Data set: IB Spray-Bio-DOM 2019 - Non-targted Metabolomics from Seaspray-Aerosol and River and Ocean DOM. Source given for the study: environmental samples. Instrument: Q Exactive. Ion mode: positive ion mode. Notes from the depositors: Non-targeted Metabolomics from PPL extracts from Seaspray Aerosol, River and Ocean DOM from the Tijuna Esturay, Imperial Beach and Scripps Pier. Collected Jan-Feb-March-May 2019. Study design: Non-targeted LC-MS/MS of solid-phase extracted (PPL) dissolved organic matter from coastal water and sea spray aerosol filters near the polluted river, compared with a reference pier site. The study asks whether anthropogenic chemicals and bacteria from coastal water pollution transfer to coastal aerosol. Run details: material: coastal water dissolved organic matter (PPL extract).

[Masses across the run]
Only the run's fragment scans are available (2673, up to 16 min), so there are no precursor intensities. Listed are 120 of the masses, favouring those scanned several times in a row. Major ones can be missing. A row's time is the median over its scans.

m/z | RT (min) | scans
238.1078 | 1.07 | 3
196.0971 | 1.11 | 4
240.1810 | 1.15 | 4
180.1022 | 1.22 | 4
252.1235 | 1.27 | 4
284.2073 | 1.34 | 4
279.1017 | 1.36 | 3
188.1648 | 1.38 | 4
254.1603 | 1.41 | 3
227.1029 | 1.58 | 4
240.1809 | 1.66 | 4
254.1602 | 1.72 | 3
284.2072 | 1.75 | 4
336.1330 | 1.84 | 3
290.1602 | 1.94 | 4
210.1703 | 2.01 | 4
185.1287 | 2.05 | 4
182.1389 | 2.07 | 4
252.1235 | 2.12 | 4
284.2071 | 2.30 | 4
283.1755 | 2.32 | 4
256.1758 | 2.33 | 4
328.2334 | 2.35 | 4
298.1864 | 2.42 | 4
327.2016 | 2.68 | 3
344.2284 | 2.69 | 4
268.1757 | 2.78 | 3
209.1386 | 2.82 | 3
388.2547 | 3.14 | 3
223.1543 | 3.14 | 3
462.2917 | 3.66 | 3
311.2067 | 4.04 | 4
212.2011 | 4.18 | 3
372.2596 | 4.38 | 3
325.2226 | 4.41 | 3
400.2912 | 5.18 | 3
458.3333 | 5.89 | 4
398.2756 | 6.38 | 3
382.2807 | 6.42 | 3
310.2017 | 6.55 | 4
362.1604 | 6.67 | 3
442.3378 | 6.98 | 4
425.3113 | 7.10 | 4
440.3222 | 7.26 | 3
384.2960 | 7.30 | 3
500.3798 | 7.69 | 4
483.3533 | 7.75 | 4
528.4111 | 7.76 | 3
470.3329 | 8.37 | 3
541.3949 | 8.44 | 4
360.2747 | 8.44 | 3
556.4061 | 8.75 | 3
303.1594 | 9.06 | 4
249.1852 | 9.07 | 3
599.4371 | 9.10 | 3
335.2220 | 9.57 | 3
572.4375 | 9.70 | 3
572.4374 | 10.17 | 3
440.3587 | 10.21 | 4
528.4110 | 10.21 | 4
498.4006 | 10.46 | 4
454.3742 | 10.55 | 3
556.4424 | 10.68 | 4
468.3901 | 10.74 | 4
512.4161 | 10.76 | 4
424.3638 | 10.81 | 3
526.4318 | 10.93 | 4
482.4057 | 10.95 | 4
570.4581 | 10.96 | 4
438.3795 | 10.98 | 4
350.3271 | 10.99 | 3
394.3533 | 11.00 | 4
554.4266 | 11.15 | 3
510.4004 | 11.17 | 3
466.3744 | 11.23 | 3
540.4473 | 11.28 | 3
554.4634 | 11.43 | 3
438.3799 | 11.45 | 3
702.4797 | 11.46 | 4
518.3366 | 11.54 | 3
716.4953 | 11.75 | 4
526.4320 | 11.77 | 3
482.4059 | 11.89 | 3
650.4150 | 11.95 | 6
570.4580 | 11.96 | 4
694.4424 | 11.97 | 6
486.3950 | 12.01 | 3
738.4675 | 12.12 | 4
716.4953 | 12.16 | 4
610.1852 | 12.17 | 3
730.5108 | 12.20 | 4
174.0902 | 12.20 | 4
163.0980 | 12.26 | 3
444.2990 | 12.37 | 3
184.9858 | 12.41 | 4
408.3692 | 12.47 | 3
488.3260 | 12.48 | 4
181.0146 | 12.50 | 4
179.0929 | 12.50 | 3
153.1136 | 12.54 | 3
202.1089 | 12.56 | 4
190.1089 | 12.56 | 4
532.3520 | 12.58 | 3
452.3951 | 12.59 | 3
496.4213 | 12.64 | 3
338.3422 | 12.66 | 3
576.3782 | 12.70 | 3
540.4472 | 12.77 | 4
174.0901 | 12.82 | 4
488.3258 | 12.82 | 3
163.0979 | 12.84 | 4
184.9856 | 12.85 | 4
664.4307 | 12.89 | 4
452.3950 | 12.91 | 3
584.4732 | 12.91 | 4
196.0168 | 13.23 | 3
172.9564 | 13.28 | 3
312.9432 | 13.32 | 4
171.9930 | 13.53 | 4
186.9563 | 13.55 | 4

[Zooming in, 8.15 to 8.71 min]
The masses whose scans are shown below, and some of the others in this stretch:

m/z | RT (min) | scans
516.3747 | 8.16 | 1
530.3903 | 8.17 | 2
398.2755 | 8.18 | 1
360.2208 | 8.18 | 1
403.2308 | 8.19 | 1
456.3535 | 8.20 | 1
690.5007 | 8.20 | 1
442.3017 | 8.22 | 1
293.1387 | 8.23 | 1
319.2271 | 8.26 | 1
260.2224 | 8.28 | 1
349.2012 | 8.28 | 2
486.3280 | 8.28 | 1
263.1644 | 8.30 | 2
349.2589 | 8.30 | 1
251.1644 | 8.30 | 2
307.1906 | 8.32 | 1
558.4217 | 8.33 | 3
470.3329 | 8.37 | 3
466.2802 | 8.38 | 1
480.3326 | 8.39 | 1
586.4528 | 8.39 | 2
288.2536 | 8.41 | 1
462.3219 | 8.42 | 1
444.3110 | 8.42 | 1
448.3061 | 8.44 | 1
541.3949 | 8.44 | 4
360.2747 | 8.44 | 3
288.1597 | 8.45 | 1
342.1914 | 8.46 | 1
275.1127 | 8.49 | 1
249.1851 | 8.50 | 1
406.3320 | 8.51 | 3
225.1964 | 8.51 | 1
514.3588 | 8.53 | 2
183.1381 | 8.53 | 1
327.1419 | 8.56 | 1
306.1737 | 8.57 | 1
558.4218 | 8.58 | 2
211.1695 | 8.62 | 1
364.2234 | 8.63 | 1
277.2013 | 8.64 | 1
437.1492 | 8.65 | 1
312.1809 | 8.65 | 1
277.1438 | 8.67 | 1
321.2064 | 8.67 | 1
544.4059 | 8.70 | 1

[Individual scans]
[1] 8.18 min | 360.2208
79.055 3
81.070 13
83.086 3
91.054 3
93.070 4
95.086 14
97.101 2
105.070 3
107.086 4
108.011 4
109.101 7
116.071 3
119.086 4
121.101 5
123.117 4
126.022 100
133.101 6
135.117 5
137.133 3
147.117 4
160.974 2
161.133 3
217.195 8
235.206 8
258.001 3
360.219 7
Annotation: Tentatively the lipid FA 16:2 amide of taurine (C18H33NO4S, [M+H]+).
Fragment ions:
  81.070: C6H9+
  93.070: C7H9+
  95.086: C7H11+
  108.011: C2H6NO2S+
  109.101: C8H13+
  119.086: C9H11+
  121.101: C9H13+
  123.117: C9H15+
  126.022: C2H8NO3S+
  133.101: C10H13+
  135.117: C10H15+
  217.195: C16H25+
  235.206: C16H27O+
  360.219: precursor

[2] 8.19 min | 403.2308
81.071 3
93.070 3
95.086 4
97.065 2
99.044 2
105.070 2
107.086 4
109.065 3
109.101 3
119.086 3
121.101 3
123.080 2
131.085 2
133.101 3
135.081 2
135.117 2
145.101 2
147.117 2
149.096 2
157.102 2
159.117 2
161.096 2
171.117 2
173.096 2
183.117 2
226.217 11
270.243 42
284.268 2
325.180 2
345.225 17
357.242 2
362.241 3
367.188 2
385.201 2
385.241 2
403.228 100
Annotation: Low-mass fragments fit 159.117 C12H15+, 145.101 C11H13+, 135.117 C10H15+, 135.081 C9H11O+, 133.101 C10H13+, 123.080 C8H11O+, 121.101 C9H13+, 119.086 C9H11+, 109.101 C8H13+, 109.065 C7H9O+, 107.086 C8H11+, 105.070 C8H9+, 97.065 C6H9O+, 95.086 C7H11+, 93.070 C7H9+. Formula: undetermined. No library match.

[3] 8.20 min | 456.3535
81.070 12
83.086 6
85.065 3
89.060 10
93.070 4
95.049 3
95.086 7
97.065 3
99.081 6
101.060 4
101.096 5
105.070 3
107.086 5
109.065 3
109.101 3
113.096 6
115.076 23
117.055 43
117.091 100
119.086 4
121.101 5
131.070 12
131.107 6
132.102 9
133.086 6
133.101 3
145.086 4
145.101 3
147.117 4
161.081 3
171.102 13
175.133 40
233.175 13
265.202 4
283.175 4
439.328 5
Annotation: Ion C22H50NO8+, likely [M+NH4]+ of C22H46O8; structure open.
Fragment ions:
  81.070: C6H9+
  83.086: C6H11+
  89.060: C4H9O2+
  93.070: C7H9+
  95.086: C7H11+
  99.081: C6H11O+
  101.096: C6H13O+
  107.086: C8H11+
  113.096: C7H13O+
  115.076: C6H11O2+
  117.055: C5H9O3+
  117.091: C6H13O2+
  121.101: C9H13+
  131.070: C6H11O3+
  131.107: C7H15O2+
  133.086: C6H13O3+
  145.086: C7H13O3+
  171.102: C9H15O3+
  175.133: C9H19O3+
  233.175: C12H25O4+
  439.328: C22H47O8+ (loss of NH3)

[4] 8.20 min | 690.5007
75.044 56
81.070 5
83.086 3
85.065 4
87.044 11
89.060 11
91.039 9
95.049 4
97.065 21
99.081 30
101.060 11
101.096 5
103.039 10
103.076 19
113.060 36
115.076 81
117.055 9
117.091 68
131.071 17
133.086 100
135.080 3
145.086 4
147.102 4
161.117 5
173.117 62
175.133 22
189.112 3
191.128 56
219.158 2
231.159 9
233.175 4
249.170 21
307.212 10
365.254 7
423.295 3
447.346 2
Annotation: Ion C33H72NO13+, likely [M+NH4]+ of C33H68O13; structure open.
Fragment ions:
  75.044: C3H7O2+
  81.070: C6H9+
  85.065: C5H9O+
  87.044: C4H7O2+
  89.060: C4H9O2+
  91.039: C3H7O3+
  97.065: C6H9O+
  99.081: C6H11O+
  101.060: C5H9O2+
  101.096: C6H13O+
  103.039: C4H7O3+
  103.076: C5H11O2+
  113.060: C6H9O2+
  115.076: C6H11O2+
  117.055: C5H9O3+
  117.091: C6H13O2+
  131.071: C6H11O3+
  133.086: C6H13O3+
  145.086: C7H13O3+
  161.117: C8H17O3+
  173.117: C9H17O3+
  175.133: C9H19O3+
  191.128: C9H19O4+
  231.159: C12H23O4+
  233.175: C12H25O4+
  249.170: C12H25O5+
  307.212: C15H31O6+
  365.254: C18H37O7+

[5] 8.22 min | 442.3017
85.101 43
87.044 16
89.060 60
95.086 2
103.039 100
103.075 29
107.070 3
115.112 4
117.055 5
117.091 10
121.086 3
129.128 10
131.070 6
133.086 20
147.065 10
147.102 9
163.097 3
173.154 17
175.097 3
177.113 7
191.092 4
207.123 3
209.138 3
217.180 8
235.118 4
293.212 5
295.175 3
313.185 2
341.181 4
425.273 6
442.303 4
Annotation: [M+NH4]+ of C20H40O9; best candidate, uncertain: CCCCCCOCCOCCOCCOCCOCCOCCOCC(=O)O. Class: Carboxylic acids and derivatives.
Chance of each structure for C20H40O9 [M+NH4]+:
  CCCCCCOCCOCCOCCOCCOCCOCCOCC(=O)O (0.57)
  something else (0.43)
Fragment ions:
  85.101: C6H13+
  87.044: C4H7O2+
  89.060: C4H9O2+
  103.039: C4H7O3+
  103.075: C5H11O2+
  115.112: C7H15O+
  117.055: C5H9O3+
  117.091: C6H13O2+
  129.128: C8H17O+
  131.070: C6H11O3+
  133.086: C6H13O3+
  147.065: C6H11O4+
  147.102: C7H15O3+
  173.154: C10H21O2+
  177.113: C8H17O4+
  217.180: C12H25O3+
  235.118: C10H19O6+
  293.212: C18H29O3+
  442.303: precursor

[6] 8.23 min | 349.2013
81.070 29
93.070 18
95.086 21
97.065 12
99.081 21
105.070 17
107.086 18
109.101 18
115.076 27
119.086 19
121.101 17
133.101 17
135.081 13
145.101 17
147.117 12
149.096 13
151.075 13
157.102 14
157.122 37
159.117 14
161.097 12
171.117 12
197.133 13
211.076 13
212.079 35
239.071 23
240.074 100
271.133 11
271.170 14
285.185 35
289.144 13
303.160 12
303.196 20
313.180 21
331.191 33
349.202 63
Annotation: The ion is C20H29O5+.
Fragment ions:
  81.070: C6H9+
  93.070: C7H9+
  95.086: C7H11+
  97.065: C6H9O+
  99.081: C6H11O+
  105.070: C8H9+
  107.086: C8H11+
  109.101: C8H13+
  115.076: C6H11O2+
  119.086: C9H11+
  121.101: C9H13+
  133.101: C10H13+
  135.081: C9H11O+
  145.101: C11H13+
  147.117: C11H15+
  149.096: C10H13O+
  151.075: C9H11O2+
  157.102: C12H13+
  157.122: C9H17O2+
  159.117: C12H15+
  161.097: C11H13O+
  171.117: C13H15+
  197.133: C15H17+
  271.133: C17H19O3+
  271.170: C18H23O2+ (loss of C2H6O3)
  285.185: C19H25O2+ (loss of CH2O2 + H2O)
  289.144: C17H21O4+ (loss of C3H8O)
  303.160: C18H23O4+ (loss of C2H6O)
  303.196: C19H27O3+ (loss of CH2O2)
  313.180: C20H25O3+ (loss of 2 H2O)
  331.191: C20H27O4+ (loss of H2O)
  349.202: precursor

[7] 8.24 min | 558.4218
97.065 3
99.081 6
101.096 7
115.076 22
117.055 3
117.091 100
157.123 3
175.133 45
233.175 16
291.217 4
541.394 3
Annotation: [M+NH4]+ of C27H56O10; best candidate, uncertain: PPG (9), CC(O)COC(C)COC(C)COC(C)COC(C)COC(C)COC(C)COC(C)COC(C)CO. Class: Organooxygen compounds.
Chance of each structure for C27H56O10 [M+NH4]+:
  PPG (9), CC(O)COC(C)COC(C)COC(C)COC(C)COC(C)COC(C)COC(C)COC(C)CO (0.67)
  something else (0.33)
Fragment ions:
  99.081: C6H11O+
  101.096: C6H13O+
  115.076: C6H11O2+
  117.091: C6H13O2+
  175.133: C9H19O3+
  233.175: C12H25O4+

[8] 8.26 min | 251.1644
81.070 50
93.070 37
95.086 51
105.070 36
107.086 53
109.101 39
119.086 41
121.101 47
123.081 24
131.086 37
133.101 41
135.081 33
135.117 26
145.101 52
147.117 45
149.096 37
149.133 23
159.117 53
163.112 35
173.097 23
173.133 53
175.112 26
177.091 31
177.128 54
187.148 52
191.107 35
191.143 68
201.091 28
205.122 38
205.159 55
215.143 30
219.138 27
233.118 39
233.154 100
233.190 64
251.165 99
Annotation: Ion C15H23O3+, likely [M+H]+ of C15H22O3; structure open.
Fragment ions:
  81.070: C6H9+
  93.070: C7H9+
  95.086: C7H11+
  105.070: C8H9+
  107.086: C8H11+
  109.101: C8H13+
  119.086: C9H11+
  121.101: C9H13+
  123.081: C8H11O+
  131.086: C10H11+
  133.101: C10H13+
  135.081: C9H11O+
  135.117: C10H15+
  145.101: C11H13+
  147.117: C11H15+
  149.096: C10H13O+
  149.133: C11H17+
  159.117: C12H15+ (loss of C3H8O3)
  163.112: C11H15O+ (loss of C4H8O2)
  173.097: C12H13O+
  173.133: C13H17+ (loss of C2H6O3)
  175.112: C12H15O+ (loss of C3H8O2)
  177.091: C11H13O2+ (loss of C4H10O)
  177.128: C12H17O+ (loss of C3H6O2)
  187.148: C14H19+ (loss of CH2O2 + H2O)
  191.107: C12H15O2+ (loss of C3H8O)
  191.143: C13H19O+ (loss of C2H4O2)
  205.122: C13H17O2+ (loss of C2H6O)
  205.159: C14H21O+ (loss of CH2O2)
  215.143: C15H19O+ (loss of 2 H2O)
  219.138: C14H19O2+ (loss of CH4O)
  233.154: C15H21O2+ (loss of H2O)
  251.165: precursor

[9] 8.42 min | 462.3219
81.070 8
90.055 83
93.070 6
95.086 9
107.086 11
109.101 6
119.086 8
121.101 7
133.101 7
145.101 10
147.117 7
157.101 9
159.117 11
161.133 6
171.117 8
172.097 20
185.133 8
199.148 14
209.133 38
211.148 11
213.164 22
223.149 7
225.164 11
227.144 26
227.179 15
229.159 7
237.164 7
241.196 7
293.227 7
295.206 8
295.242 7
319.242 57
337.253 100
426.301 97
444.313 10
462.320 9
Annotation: Level 2: Ala-CA | C27H45NO6 | [M+H-H2O]+ | CC(NC(=O)CCC(C)C1CCC2C3C(O)CC4CC(O)CCC4(C)C3CC(O)C12C)C(=O)O.
Fragment ions:
  81.070: C6H9+
  90.055: C3H8NO2+
  107.086: C8H11+
  119.086: C9H11+
  133.101: C10H13+
  145.101: C11H13+
  147.117: C11H15+
  157.101: C12H13+
  159.117: C12H15+
  161.133: C12H17+
  171.117: C13H15+
  172.097: C8H14NO3+ (*C(C)CCC(=O)NC(C)C(=O)O)
  185.133: C14H17+
  199.148: C15H19+
  209.133: C16H17+
  211.148: C16H19+
  213.164: C16H21+
  223.149: C17H19+
  225.164: C17H21+
  227.144: C16H19O+
  227.179: C17H23+
  229.159: C16H21O+
  237.164: C18H21+
  241.196: C18H25+
  295.242: C22H31+
  319.242: C24H31+
  337.253: C24H33O+
  426.301: C27H40NO3+ (loss of 2 H2O)
  444.313: C27H42NO4+ (loss of H2O)
  462.320: precursor

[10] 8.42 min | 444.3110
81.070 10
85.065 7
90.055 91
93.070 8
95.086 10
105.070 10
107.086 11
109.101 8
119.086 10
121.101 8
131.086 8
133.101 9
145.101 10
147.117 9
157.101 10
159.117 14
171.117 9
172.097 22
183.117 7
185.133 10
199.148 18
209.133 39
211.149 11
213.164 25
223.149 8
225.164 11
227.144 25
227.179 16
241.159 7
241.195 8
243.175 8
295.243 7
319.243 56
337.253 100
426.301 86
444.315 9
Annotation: Appears at about the same time as scan 9, and the two masses fit one molecule, C27H45NO6, as [M+H-H2O]+ there and [M+H-2H2O]+ here. [M+H-2H2O]+, C27H45NO6, CC(NC(=O)CCC(C)C1CCC2C3C(O)CC4CC(O)CCC4(C)C3CC(O)C12C)C(=O)O, Ala-CA [level 2] The spectrum does not separate it from Ala-aMCA (CC(NC(=O)CCC(C)C1CCC2C3C(O)C(O)C4CC(O)CCC4(C)C3CCC12C)C(=O)O).
Fragment ions:
  90.055: C3H8NO2+
  95.086: C7H11+
  105.070: C8H9+
  107.086: C8H11+
  109.101: C8H13+
  119.086: C9H11+
  121.101: C9H13+
  131.086: C10H11+
  133.101: C10H13+
  145.101: C11H13+
  147.117: C11H15+
  157.101: C12H13+
  159.117: C12H15+
  171.117: C13H15+
  172.097: C8H14NO3+
  183.117: C14H15+
  185.133: C14H17+
  199.148: C15H19+
  209.133: C16H17+
  211.149: C16H19+
  213.164: C16H21+
  223.149: C17H19+
  225.164: C17H21+
  227.144: C16H19O+
  227.179: C17H23+
  241.159: C17H21O+
  241.195: C18H25+
  243.175: C17H23O+
  295.243: C22H31+
  319.243: C24H31+
  337.253: C24H33O+
  426.301: C27H40NO3+ (loss of H2O)
  444.315: precursor

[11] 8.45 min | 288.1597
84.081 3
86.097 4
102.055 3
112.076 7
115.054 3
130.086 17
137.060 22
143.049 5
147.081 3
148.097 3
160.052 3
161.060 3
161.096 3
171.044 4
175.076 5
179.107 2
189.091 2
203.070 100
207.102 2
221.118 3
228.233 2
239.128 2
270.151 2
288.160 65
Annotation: [M+H]+ of C17H21NO3; best candidate, uncertain: Feruperin, COc1cc(C=CC=CC(=O)N2CCCCC2)ccc1O. Class: Phenols.
Chance of each structure for C17H21NO3 [M+H]+:
  Feruperin, COc1cc(C=CC=CC(=O)N2CCCCC2)ccc1O (0.60)
  COc1ccc(C=CC=CC(=O)N2CCCCC2)cc1O (in silico) (0.03)
  something else (0.37)
Fragment ions:
  112.076: C6H10NO+
  130.086: C6H12NO2+
  137.060: C8H9O2+
  143.049: C10H7O+
  171.044: C11H7O2+
  175.076: C11H11O2+
  203.070: C12H11O3+ (loss of C5H11N)
  288.160: precursor

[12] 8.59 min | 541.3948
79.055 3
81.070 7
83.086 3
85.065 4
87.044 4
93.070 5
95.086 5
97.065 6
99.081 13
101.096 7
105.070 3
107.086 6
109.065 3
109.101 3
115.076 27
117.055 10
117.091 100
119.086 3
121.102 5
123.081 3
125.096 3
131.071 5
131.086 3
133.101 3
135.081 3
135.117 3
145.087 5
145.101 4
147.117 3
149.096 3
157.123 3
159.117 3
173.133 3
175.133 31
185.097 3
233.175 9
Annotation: [M+H]+ of C27H56O10; best candidate, uncertain: PPG (9), CC(O)COC(C)COC(C)COC(C)COC(C)COC(C)COC(C)COC(C)COC(C)CO. Class: Organooxygen compounds.
Chance of each structure for C27H56O10 [M+H]+:
  PPG (9), CC(O)COC(C)COC(C)COC(C)COC(C)COC(C)COC(C)COC(C)COC(C)CO (0.64)
  something else (0.36)
Fragment ions:
  81.070: C6H9+
  85.065: C5H9O+
  87.044: C4H7O2+
  93.070: C7H9+
  95.086: C7H11+
  97.065: C6H9O+
  99.081: C6H11O+
  101.096: C6H13O+
  107.086: C8H11+
  115.076: C6H11O2+
  117.055: C5H9O3+
  117.091: C6H13O2+
  121.102: C9H13+
  131.071: C6H11O3+
  145.087: C7H13O3+
  145.101: C11H13+
  175.133: C9H19O3+
  233.175: C12H25O4+

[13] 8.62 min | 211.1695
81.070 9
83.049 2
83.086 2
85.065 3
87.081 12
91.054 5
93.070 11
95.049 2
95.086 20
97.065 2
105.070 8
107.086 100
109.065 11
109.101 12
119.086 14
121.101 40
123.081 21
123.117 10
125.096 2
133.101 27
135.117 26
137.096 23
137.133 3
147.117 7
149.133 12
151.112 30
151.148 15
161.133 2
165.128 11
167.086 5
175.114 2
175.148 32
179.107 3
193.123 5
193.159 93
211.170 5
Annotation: Ion C13H23O2+, likely [M+H]+ of C13H22O2; structure open.
Fragment ions:
  81.070: C6H9+
  87.081: C5H11O+
  91.054: C7H7+
  93.070: C7H9+
  95.086: C7H11+
  105.070: C8H9+
  107.086: C8H11+
  109.065: C7H9O+
  109.101: C8H13+
  121.101: C9H13+ (loss of C4H10O2)
  123.081: C8H11O+ (loss of C5H12O)
  123.117: C9H15+ (loss of C4H8O2)
  133.101: C10H13+
  135.117: C10H15+ (loss of C3H8O2)
  137.096: C9H13O+ (loss of C4H10O)
  147.117: C11H15+
  149.133: C11H17+ (loss of C2H6O2)
  151.112: C10H15O+ (loss of C3H8O)
  151.148: C11H19+ (loss of C2H4O2)
  165.128: C11H17O+ (loss of C2H6O)
  175.148: C13H19+ (loss of 2 H2O)
  193.159: C13H21O+ (loss of H2O)
  211.170: precursor

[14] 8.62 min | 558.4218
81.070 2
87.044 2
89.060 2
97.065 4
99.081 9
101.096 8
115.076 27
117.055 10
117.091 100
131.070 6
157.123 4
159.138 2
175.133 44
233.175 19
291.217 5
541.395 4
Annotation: [M+NH4]+ of C27H56O10; best candidate, uncertain: PPG (9), CC(O)COC(C)COC(C)COC(C)COC(C)COC(C)COC(C)COC(C)COC(C)CO. Class: Organooxygen compounds.
Chance of each structure for C27H56O10 [M+NH4]+:
  PPG (9), CC(O)COC(C)COC(C)COC(C)COC(C)COC(C)COC(C)COC(C)COC(C)CO (0.67)
  something else (0.33)
Fragment ions:
  99.081: C6H11O+
  101.096: C6H13O+
  115.076: C6H11O2+
  117.055: C5H9O3+
  117.091: C6H13O2+
  131.070: C6H11O3+
  157.123: C9H17O2+
  175.133: C9H19O3+
  233.175: C12H25O4+
  291.217: C15H31O5+
  541.395: C27H57O10+ (loss of NH3)

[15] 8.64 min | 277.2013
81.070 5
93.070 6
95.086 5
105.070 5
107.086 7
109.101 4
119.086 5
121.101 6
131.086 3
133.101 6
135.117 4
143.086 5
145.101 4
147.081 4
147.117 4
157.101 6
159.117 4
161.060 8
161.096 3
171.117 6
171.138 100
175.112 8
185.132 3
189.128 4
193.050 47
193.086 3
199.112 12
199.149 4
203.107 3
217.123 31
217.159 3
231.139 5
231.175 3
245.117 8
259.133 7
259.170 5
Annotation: Ion C14H29O5+, likely [M+H]+ of C14H28O5; structure open.
Chance of each structure for C14H28O5 [M+H]+:
  2-[2-(2-hydroxyethoxy)ethoxy]ethyl octanoate, CCCCCCCC(=O)OCCOCCOCCO (0.30)
  2-[2-(2-hydroxyethoxy)ethoxy]ethyl 2-ethylhexanoate, CCCCC(CC)C(=O)OCCOCCOCCO (0.05)
  something else (0.65)
Fragment ions:
  81.070: C6H9+
  93.070: C7H9+
  95.086: C7H11+
  105.070: C8H9+
  107.086: C8H11+
  119.086: C9H11+
  121.101: C9H13+
  133.101: C10H13+
  143.086: C11H11+
  145.101: C11H13+
  147.117: C11H15+
  171.138: C10H19O2+
  175.112: C12H15O+

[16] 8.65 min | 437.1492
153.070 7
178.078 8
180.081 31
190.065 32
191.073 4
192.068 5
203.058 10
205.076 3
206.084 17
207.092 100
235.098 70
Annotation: Losartan carboxylic acid, C22H21ClN6O2, [M+H]+, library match (level 2). SMILES CCCCc1nc(Cl)c(C(=O)O)n1Cc1ccc(-c2ccccc2-c2nn[nH]n2)cc1. Class: Benzenoids > Benzene and substituted derivatives.
Fragment ions:
  153.070: C12H9+
  180.081: C13H10N+
  190.065: C14H8N+
  203.058: C8H12ClN2O2+ (*n1c(CCCC)nc(Cl)c1C(=O)O)
  205.076: C14H9N2+
  206.084: C14H10N2+•
  207.092: C14H11N2+
  235.098: C14H11N4+ (*Cc1ccc(-c2ccccc2-c2nn[nH]n2)cc1)

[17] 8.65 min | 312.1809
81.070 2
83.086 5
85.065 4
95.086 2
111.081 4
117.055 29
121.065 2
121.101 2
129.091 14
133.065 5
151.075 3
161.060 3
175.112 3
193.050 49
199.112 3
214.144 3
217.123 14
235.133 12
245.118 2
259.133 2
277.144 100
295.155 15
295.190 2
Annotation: Ion C16H26NO5+, likely [M+NH4]+ of C16H22O5; structure open.
Fragment ions:
  83.086: C6H11+
  85.065: C5H9O+
  111.081: C7H11O+
  117.055: C5H9O3+
  129.091: C7H13O2+
  133.065: C9H9O+
  217.123: C14H17O2+
  235.133: C14H19O3+ (loss of C2H7NO2)
  277.144: C16H21O4+ (loss of H2O + NH3)
  295.155: C16H23O5+ (loss of NH3)

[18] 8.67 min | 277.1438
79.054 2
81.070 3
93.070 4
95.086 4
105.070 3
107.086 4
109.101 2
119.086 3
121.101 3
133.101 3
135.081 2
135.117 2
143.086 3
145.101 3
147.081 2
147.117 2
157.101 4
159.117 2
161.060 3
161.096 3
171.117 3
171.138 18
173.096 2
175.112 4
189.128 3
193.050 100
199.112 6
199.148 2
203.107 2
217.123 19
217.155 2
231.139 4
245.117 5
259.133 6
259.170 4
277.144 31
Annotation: Appears at about the same time as scan 17, and the two masses fit one molecule, C16H22O5, as [M+NH4]+ there and [M+H-H2O]+ here. So this ion is probably C16H21O4+.
Fragment ions:
  93.070: C7H9+
  175.112: C12H15O+
  193.050: C10H9O4+ (loss of C6H12)
  199.112: C14H15O+ (loss of C2H6O3)
  217.123: C14H17O2+ (loss of C2H4O2)
  231.139: C15H19O2+ (loss of CH2O2)
  245.117: C15H17O3+ (loss of CH4O)
  259.133: C16H19O3+ (loss of H2O)
  277.144: precursor

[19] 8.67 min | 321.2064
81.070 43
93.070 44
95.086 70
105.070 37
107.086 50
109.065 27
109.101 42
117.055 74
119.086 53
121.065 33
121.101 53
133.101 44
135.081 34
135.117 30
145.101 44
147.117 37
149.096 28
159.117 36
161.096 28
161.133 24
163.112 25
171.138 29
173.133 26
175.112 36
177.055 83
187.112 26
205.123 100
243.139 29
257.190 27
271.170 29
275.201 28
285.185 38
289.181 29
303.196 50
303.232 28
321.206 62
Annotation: The ion is C19H29O4+.
Fragment ions:
  81.070: C6H9+
  93.070: C7H9+
  95.086: C7H11+
  105.070: C8H9+
  107.086: C8H11+
  109.065: C7H9O+
  109.101: C8H13+
  117.055: C5H9O3+
  119.086: C9H11+
  121.065: C8H9O+
  121.101: C9H13+
  133.101: C10H13+
  135.081: C9H11O+
  135.117: C10H15+
  145.101: C11H13+
  147.117: C11H15+
  149.096: C10H13O+
  159.117: C12H15+
  161.096: C11H13O+
  161.133: C12H17+
  163.112: C11H15O+
  171.138: C10H19O2+
  173.133: C13H17+
  175.112: C12H15O+
  177.055: C10H9O3+
  187.112: C13H15O+
  205.123: C13H17O2+
  243.139: C16H19O2+
  257.190: C18H25O+ (loss of CH2O2 + H2O)
  271.170: C18H23O2+
  275.201: C18H27O2+ (loss of CH2O2)
  285.185: C19H25O2+ (loss of 2 H2O)
  289.181: C18H25O3+ (loss of CH4O)
  303.196: C19H27O3+ (loss of H2O)
  321.206: precursor

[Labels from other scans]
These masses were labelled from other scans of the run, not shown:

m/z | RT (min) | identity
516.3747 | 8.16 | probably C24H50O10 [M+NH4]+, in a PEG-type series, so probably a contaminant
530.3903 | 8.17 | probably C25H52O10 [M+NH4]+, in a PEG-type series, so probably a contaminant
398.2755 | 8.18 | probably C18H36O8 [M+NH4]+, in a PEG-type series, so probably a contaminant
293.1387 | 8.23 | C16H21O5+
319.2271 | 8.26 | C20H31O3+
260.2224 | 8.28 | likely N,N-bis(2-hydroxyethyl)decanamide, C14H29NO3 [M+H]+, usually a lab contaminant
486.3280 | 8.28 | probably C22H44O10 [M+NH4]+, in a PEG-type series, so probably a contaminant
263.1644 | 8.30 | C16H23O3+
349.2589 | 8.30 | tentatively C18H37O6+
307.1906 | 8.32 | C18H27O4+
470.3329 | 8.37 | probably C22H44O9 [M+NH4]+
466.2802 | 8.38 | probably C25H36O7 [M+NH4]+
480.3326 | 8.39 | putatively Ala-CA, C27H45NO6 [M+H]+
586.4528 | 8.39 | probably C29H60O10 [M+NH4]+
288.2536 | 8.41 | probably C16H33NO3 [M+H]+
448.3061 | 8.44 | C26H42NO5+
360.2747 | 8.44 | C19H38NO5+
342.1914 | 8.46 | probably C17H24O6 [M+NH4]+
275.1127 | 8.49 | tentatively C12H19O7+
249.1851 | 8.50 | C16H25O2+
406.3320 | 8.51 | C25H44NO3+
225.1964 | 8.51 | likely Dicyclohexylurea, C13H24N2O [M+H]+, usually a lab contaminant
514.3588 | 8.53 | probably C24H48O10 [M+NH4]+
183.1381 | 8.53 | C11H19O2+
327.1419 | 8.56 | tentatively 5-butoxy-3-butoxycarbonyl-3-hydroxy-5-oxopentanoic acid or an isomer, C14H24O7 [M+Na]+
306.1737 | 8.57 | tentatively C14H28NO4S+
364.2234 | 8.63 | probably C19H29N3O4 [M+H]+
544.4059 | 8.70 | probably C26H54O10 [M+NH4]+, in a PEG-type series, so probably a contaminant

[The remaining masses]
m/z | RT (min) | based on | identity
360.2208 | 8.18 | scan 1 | tentatively FA 16:2 amide of taurine, C18H33NO4S [M+H]+
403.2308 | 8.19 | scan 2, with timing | probably [M+Na]+ of the molecule that gives 398.2755 (C18H36O8), in a PEG-type series, so probably a contaminant
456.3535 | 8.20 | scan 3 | probably C22H46O8 [M+NH4]+
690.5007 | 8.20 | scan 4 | probably C33H68O13 [M+NH4]+
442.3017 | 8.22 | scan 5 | tentatively CCCCCCOCCOCCOCCOCCOCCOCCOCC(=O)O, C20H40O9 [M+NH4]+, usually a lab contaminant
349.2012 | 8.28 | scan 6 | C20H29O5+
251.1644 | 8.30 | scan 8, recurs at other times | probably C15H22O3 [M+H]+ (perhaps background, or a peak's tail)
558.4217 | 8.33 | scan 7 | tentatively PPG (9), C27H56O10 [M+NH4]+, usually a lab contaminant
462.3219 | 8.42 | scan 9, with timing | probably [M+H-H2O]+ of the molecule that gives 480.3326 (putatively Ala-CA)
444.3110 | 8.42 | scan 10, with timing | probably [M+H-2H2O]+ of the molecule that gives 480.3326 (putatively Ala-CA)
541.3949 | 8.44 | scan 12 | tentatively PPG (9), C27H56O10 [M+H]+, usually a lab contaminant
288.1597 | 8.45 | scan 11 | tentatively Feruperin, C17H21NO3 [M+H]+
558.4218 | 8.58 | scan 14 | tentatively PPG (9), C27H56O10 [M+NH4]+, usually a lab contaminant
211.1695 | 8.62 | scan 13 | probably C13H22O2 [M+H]+
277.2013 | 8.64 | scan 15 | probably C14H28O5 [M+H]+
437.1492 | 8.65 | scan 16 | putatively Losartan carboxylic acid, C22H21ClN6O2 [M+H]+
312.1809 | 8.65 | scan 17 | probably C16H22O5 [M+NH4]+, in a PEG-type series, so probably a contaminant
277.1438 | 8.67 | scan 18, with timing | probably [M+H-H2O]+ of the molecule that gives 312.1809 (C16H22O5), in a PEG-type series, so probably a contaminant
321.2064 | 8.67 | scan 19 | C19H29O4+

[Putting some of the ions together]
- At 8.18 min, 2 masses probably come from one molecule, C18H36O8, in a PEG-type series, so probably a contaminant: 398.2755 [M+NH4]+ and 403.2308 [M+Na]+.
- At 8.39 min, 3 masses probably come from one molecule, putatively Ala-CA (C27H45NO6): 480.3326 [M+H]+, 462.3219 [M+H-H2O]+ and 444.3110 [M+H-2H2O]+.
- At 8.65 min, 2 masses probably come from one molecule, C16H22O5, in a PEG-type series, so probably a contaminant: 312.1809 [M+NH4]+ and 277.1438 [M+H-H2O]+.